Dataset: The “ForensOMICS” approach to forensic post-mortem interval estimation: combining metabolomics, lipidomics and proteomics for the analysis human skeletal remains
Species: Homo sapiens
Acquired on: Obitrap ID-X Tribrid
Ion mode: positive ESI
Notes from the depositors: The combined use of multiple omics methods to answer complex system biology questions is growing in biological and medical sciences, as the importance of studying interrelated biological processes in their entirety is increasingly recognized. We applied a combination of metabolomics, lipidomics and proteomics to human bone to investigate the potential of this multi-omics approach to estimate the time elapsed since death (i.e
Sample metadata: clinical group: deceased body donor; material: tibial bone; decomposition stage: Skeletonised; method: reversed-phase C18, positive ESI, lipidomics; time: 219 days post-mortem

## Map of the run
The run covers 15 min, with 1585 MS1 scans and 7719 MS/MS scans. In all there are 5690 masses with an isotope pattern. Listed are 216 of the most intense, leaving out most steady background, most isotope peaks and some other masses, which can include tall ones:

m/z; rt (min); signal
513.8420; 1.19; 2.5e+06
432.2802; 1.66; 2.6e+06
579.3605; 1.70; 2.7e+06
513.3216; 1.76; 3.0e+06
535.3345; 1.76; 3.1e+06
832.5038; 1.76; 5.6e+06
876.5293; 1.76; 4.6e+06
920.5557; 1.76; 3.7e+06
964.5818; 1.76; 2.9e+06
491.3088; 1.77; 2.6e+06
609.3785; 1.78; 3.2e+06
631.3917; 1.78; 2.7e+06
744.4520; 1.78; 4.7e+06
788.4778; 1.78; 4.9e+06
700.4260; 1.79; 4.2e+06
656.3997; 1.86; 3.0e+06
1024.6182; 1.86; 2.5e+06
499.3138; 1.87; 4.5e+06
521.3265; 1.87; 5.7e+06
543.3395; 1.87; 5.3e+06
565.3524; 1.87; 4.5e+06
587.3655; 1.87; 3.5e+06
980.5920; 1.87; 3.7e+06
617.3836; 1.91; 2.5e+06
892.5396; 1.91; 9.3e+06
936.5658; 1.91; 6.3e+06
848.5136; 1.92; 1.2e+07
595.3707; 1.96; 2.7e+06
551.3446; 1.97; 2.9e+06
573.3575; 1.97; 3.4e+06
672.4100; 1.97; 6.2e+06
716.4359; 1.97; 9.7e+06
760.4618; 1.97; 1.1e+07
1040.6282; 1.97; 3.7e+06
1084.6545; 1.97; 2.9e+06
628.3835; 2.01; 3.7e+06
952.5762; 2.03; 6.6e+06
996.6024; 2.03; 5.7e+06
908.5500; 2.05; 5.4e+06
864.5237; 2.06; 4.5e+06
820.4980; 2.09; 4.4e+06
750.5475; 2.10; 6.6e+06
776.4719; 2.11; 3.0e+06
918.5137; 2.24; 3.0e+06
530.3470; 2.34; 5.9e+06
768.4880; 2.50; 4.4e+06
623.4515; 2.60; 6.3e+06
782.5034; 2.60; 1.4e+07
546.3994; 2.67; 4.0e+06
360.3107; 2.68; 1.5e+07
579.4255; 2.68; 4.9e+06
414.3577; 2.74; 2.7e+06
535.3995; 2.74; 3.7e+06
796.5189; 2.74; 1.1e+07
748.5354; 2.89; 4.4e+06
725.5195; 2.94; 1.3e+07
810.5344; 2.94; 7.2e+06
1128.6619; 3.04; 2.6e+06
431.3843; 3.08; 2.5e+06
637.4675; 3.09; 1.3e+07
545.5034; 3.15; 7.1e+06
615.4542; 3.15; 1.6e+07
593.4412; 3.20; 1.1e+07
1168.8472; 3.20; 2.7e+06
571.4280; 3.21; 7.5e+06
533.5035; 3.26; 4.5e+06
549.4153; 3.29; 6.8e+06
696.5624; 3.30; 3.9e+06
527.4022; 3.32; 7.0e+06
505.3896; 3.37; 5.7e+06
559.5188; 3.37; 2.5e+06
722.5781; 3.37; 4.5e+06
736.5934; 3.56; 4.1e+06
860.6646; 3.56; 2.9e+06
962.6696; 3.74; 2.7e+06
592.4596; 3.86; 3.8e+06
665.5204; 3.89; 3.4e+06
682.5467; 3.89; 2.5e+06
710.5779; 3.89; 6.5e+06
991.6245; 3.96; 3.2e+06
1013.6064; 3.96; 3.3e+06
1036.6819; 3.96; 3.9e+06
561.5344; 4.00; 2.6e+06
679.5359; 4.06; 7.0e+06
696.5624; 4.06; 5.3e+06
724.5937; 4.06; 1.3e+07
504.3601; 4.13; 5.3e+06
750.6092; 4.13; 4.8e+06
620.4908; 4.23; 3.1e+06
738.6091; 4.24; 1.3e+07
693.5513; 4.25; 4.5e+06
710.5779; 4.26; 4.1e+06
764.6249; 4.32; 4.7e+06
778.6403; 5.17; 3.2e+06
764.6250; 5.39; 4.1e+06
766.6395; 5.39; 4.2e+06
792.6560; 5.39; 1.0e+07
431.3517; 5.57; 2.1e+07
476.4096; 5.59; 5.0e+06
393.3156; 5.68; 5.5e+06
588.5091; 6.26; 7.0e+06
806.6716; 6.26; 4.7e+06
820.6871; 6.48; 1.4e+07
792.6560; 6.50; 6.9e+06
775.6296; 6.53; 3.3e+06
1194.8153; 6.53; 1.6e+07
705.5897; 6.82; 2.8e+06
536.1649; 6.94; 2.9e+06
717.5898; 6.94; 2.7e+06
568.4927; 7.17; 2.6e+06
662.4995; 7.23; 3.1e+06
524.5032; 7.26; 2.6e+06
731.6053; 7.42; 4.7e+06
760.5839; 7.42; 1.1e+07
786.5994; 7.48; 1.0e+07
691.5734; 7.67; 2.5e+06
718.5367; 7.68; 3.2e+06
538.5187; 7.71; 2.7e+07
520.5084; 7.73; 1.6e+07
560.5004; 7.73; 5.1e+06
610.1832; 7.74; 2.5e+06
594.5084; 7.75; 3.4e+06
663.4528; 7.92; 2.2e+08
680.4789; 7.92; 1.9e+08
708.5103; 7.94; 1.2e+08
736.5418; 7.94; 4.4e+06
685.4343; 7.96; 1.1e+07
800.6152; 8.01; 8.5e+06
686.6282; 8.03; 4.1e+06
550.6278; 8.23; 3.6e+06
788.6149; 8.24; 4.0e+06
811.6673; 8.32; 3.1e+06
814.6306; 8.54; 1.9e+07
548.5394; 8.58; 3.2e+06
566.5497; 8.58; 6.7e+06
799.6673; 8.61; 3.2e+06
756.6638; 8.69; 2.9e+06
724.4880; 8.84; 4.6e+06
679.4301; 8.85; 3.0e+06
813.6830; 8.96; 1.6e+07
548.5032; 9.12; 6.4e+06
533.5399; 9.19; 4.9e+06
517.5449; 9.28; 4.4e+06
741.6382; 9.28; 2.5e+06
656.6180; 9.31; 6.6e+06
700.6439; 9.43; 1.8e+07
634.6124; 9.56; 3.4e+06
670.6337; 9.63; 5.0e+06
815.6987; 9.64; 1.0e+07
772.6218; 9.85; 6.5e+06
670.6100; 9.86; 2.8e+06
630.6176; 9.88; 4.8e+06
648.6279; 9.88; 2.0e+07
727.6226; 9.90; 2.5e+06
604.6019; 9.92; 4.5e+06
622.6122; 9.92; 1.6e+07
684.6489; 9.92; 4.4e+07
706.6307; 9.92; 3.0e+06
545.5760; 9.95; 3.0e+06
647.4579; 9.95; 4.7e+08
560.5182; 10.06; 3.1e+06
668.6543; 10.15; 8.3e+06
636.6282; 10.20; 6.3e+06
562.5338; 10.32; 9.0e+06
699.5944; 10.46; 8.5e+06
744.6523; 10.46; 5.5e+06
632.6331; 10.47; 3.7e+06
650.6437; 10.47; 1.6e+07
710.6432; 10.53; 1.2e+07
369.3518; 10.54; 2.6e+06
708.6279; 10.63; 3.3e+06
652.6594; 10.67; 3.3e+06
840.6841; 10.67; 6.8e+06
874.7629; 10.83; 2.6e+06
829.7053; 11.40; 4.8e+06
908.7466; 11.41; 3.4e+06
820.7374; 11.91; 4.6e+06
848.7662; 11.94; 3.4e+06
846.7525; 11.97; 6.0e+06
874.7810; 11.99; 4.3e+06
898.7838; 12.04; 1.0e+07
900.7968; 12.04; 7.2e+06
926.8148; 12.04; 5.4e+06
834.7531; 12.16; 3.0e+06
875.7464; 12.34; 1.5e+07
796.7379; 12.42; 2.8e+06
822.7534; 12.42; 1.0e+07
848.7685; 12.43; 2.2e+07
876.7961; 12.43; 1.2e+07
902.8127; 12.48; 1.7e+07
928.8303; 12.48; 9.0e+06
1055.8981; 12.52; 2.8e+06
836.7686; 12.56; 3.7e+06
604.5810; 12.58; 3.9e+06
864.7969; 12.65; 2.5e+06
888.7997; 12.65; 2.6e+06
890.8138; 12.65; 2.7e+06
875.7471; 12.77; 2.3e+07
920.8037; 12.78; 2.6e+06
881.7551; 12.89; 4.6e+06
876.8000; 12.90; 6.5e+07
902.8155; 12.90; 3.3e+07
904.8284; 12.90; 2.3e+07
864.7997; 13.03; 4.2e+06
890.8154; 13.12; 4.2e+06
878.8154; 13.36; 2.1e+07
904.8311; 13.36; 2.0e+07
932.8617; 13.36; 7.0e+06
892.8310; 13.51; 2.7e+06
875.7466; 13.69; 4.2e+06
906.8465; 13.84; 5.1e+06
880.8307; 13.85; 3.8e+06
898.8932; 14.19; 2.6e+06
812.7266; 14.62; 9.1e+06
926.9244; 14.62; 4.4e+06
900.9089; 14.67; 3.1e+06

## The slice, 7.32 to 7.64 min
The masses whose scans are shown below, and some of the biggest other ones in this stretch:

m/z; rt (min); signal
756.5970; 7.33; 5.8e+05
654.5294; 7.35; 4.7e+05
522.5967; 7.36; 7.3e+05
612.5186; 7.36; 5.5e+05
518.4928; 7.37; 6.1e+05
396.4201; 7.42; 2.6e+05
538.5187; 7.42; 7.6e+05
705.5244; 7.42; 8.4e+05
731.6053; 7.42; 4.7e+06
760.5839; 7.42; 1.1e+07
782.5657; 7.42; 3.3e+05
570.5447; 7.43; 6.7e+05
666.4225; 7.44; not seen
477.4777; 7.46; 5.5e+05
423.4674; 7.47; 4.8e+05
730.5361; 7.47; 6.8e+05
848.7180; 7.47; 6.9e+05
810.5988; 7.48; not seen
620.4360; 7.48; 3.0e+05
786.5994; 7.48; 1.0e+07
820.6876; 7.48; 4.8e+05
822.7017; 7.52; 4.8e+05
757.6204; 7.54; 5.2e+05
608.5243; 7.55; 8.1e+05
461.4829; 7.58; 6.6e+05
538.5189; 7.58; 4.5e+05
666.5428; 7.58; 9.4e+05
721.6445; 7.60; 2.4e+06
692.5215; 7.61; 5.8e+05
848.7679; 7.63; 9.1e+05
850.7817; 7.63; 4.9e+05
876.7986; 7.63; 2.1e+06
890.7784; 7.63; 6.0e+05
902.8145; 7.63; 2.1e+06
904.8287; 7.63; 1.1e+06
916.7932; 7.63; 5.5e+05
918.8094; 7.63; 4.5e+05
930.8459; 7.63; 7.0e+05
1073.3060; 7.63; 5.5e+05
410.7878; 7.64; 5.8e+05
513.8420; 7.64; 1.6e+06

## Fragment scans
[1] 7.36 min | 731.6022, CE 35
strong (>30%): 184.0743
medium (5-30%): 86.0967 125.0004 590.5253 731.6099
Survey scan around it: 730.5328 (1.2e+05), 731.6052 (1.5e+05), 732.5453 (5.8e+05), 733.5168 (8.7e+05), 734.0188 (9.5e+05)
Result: The ion is C41H84N2O6P+.
Fragment ions: 731.6099 C41H84N2O6P+ (precursor); 590.5253 C34H73NO4P+; 125.0004 C2H6O4P+; 86.0967 C5H12N+

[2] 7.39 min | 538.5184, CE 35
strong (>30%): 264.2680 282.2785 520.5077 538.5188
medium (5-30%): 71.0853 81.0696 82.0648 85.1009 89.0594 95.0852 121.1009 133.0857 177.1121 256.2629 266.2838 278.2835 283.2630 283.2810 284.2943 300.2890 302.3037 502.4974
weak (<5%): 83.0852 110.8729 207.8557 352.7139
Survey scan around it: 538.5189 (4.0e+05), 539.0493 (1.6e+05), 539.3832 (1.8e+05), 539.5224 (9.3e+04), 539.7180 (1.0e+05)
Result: Lipid: Cer 18:1;O2/16:0 (C34H67NO3, [M+H]+).
Fragment ions: 538.5188 C34H68NO3+ (precursor); 520.5077 C34H66NO2+ (loss of H2O); 502.4974 C34H64NO+ (loss of 2 H2O); 302.3037 C18H40NO2+; 300.2890 C18H38NO2+; 284.2943 C18H38NO+; 283.2630 C18H35O2+; 282.2785 C18H36NO+; 278.2835 C19H36N+; 266.2838 C18H36N+; 264.2680 C18H34N+; 256.2629 C16H34NO+; 121.1009 C9H13+; 95.0852 C7H11+; 85.1009 C6H13+; 83.0852 C6H11+; 82.0648 C5H8N+; 81.0696 C6H9+; 71.0853 C5H11+

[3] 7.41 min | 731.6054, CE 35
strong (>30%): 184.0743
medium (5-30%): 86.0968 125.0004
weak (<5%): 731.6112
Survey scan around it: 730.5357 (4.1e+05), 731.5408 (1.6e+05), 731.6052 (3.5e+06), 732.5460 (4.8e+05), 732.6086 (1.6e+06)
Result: The ion is C41H84N2O6P+.
Fragment ions: 731.6112 C41H84N2O6P+ (precursor); 125.0004 C2H6O4P+; 86.0968 C5H12N+

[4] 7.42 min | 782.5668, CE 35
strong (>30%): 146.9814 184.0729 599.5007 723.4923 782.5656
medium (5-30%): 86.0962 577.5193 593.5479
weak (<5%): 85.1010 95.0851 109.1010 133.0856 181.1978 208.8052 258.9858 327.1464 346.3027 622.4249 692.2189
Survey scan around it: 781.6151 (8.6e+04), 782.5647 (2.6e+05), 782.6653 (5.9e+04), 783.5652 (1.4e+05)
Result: Lipid PC 34:1 (C42H82NO8P, [M+Na]+); chains and positions are not fixed.
Fragment ions: 782.5656 C42H82NNaO8P+ (precursor); 723.4923 C39H73NaO8P+ (loss of C3H9N); 146.9814 C2H5NaO4P+; 109.1010 C8H13+; 95.0851 C7H11+; 86.0962 C5H12N+; 85.1010 C6H13+

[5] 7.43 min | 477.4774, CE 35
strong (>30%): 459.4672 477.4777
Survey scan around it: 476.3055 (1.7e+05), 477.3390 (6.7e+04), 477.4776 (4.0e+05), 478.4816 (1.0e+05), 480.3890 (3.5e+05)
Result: Level 4: C31H60N2O | [M+H]+.
Fragment ions: 477.4777 C31H61N2O+ (precursor); 459.4672 C31H59N2+ (loss of H2O)

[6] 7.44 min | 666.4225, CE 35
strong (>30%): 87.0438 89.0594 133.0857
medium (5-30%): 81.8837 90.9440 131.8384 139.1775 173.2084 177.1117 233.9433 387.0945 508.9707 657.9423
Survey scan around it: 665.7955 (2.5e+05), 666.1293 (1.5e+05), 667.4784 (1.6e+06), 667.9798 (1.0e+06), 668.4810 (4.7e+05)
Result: Low-mass fragments fit 89.0594 C4H9O2+, 87.0438 C4H7O2+. Possible markers: 89.0594 (polyethylene glycol unit). No formula scored well. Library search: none.

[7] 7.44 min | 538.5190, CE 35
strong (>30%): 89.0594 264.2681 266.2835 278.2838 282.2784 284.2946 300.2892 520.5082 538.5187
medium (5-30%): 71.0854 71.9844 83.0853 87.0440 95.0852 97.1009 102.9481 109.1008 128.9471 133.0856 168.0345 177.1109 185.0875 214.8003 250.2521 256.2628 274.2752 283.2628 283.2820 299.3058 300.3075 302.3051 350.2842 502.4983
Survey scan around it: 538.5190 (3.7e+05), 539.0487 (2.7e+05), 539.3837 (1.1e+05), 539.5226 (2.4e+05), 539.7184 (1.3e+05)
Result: ceramide; Cer 34:1;O2; C34H67NO3; [M+H]+.
Fragment ions: 538.5187 C34H68NO3+ (precursor); 520.5082 C34H66NO2+ (loss of H2O); 502.4983 C34H64NO+ (loss of 2 H2O); 302.3051 C18H40NO2+; 300.2892 C18H38NO2+; 284.2946 C18H38NO+; 283.2628 C18H35O2+; 282.2784 C18H36NO+; 278.2838 C19H36N+; 266.2835 C18H36N+; 264.2681 C18H34N+; 256.2628 C16H34NO+; 250.2521 C17H32N+; 109.1008 C8H13+; 97.1009 C7H13+; 95.0852 C7H11+; 87.0440 C4H7O2+; 83.0853 C6H11+; 71.0854 C5H11+

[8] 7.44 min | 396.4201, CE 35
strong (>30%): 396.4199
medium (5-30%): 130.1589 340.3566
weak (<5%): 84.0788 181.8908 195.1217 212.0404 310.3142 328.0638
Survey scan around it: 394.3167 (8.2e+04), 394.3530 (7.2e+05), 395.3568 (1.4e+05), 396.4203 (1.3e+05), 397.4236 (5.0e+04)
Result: Best ion formula, uncertain: C26H54NO+. A better scan would help confirm this.

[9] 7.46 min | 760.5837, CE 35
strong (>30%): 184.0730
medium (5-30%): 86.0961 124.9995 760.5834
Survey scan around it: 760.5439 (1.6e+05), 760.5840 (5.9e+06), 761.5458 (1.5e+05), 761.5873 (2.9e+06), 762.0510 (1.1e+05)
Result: Elutes with scan 4, and together they fit one molecule, C42H82NO8P, as [M+Na]+ there and [M+H]+ here. So this ion is probably C42H83NO8P+.
Fragment ions: 760.5834 C42H83NO8P+ (precursor); 184.0730 C5H15NO4P+; 124.9995 C2H6O4P+; 86.0961 C5H12N+

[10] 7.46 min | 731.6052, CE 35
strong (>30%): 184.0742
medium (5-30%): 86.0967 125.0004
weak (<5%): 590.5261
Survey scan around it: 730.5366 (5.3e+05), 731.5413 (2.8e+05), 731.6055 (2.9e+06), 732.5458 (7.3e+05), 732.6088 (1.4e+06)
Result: The ion is C41H84N2O6P+. Likely class: Sphingolipids.
Fragment ions: 590.5261 C34H73NO4P+; 125.0004 C2H6O4P+; 86.0967 C5H12N+

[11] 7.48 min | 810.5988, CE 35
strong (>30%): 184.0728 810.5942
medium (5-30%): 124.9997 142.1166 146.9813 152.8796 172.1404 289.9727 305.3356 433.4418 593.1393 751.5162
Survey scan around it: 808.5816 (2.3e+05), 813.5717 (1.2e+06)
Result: Lipid PC 38:4 (C46H84NO8P, [M+H]+); chains and positions are not fixed. A better scan would help confirm this.
Fragment ions: 810.5942 C46H85NO8P+ (precursor); 184.0728 C5H15NO4P+; 124.9997 C2H6O4P+

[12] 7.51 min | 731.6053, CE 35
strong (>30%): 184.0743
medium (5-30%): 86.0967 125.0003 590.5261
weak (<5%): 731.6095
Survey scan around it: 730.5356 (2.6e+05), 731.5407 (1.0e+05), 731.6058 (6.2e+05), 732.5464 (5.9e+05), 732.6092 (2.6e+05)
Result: The ion is C41H84N2O6P+. Likely class: Sphingolipids.
Fragment ions: 731.6095 C41H84N2O6P+ (precursor); 590.5261 C34H73NO4P+; 125.0003 C2H6O4P+; 86.0967 C5H12N+

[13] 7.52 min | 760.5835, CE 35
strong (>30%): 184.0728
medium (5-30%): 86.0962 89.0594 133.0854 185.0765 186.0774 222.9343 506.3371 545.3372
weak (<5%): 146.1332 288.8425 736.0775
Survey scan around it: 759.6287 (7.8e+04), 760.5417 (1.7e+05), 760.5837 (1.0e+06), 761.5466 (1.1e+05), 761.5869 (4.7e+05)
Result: Elutes with scan 4, and the two masses fit one molecule, C42H82NO8P, as [M+Na]+ there and [M+H]+ here. Level 3: PC 34:1 | C42H82NO8P | [M+H]+.
Fragment ions: 184.0728 C5H15NO4P+; 86.0962 C5H12N+

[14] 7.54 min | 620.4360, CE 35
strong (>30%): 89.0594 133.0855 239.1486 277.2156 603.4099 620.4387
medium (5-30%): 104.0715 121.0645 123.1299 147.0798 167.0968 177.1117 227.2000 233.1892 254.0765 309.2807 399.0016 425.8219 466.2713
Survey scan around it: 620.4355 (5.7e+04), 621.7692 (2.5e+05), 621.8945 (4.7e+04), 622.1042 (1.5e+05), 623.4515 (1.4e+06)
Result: Neutral losses: NH3 to 603.4099. Low-mass fragments fit 121.0645 C8H9O+, 89.0594 C4H9O2+. Possible markers: 89.0594 (polyethylene glycol unit). No formula scored well. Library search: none.

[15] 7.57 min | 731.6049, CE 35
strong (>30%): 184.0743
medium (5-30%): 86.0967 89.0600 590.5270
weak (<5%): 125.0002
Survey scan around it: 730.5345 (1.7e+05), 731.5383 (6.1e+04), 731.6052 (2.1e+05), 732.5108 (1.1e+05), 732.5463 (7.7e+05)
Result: The ion is C41H84N2O6P+.
Fragment ions: 590.5270 C34H73NO4P+; 125.0002 C2H6O4P+; 86.0967 C5H12N+

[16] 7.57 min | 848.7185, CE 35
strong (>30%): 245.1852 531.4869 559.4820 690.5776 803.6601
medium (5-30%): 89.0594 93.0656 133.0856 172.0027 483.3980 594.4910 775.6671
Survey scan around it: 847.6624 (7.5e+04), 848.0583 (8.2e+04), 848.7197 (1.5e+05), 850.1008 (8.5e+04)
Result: Neutral losses: C2H7N to 803.6601. Low-mass fragments fit 89.0594 C4H9O2+. Possible markers: 89.0594 (polyethylene glycol unit). No formula scored well. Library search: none.

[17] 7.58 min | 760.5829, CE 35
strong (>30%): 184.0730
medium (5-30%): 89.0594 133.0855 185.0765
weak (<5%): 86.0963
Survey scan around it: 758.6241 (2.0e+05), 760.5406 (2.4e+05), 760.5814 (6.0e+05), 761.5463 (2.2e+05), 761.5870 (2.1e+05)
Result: Comes out with scan 4, and together they fit one molecule, C42H82NO8P, as [M+Na]+ there and [M+H]+ here. [M+H]+ of PC 34:1, C42H82NO8P (rule-based lipid annotation).
Fragment ions: 184.0730 C5H15NO4P+; 86.0963 C5H12N+

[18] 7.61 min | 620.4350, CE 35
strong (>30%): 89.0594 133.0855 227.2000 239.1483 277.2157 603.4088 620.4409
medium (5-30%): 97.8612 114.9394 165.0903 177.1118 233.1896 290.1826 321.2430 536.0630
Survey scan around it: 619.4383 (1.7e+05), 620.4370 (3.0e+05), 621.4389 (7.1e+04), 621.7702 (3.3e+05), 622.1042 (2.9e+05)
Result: Neutral losses: NH3 to 603.4088. Low-mass fragments fit 89.0594 C4H9O2+. Possible markers: 89.0594 (polyethylene glycol unit). No formula scored well. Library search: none. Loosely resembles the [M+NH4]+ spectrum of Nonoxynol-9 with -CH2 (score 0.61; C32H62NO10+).

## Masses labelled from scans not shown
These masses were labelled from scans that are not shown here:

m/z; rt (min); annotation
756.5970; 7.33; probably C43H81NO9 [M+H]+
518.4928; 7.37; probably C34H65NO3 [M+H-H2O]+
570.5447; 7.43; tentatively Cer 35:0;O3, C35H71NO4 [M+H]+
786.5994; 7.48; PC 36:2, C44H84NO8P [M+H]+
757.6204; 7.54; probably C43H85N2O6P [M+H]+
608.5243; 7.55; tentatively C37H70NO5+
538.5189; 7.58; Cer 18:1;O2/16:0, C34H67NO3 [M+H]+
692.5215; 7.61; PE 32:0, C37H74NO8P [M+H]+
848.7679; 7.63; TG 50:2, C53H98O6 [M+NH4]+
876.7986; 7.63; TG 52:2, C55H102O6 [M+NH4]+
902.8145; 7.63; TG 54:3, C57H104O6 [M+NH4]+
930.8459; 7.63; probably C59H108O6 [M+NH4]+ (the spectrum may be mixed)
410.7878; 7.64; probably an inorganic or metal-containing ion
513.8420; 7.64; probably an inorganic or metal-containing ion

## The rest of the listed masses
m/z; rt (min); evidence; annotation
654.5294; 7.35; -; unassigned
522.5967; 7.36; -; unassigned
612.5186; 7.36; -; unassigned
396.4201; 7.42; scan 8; tentatively C26H54NO+
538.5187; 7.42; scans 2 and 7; Cer 18:1;O2/16:0, C34H67NO3 [M+H]+
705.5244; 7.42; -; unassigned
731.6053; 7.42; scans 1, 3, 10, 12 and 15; C41H84N2O6P+
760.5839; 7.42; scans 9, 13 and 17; PC 34:1, C42H82NO8P [M+H]+
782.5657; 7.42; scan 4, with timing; probably [M+Na]+ of the molecule that gives 760.5839 (PC 34:1)
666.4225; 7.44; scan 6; unassigned
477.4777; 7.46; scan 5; probably C31H60N2O [M+H]+
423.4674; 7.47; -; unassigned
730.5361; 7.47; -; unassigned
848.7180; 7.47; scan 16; unassigned
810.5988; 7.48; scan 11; likely PC 38:4, C46H84NO8P [M+H]+ (not in the survey scan, so doubtful)
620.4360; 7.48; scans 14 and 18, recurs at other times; unassigned (perhaps background, or a peak's tail)
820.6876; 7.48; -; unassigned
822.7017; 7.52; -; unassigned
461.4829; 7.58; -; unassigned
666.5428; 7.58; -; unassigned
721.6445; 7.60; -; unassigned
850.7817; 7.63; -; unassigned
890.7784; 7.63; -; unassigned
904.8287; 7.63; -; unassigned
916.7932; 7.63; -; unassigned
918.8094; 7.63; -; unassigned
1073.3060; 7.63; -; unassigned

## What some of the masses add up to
- At 7.42 min, 2 masses probably come from one molecule, PC 34:1 (C42H82NO8P): 760.5839 [M+H]+ and 782.5657 [M+Na]+.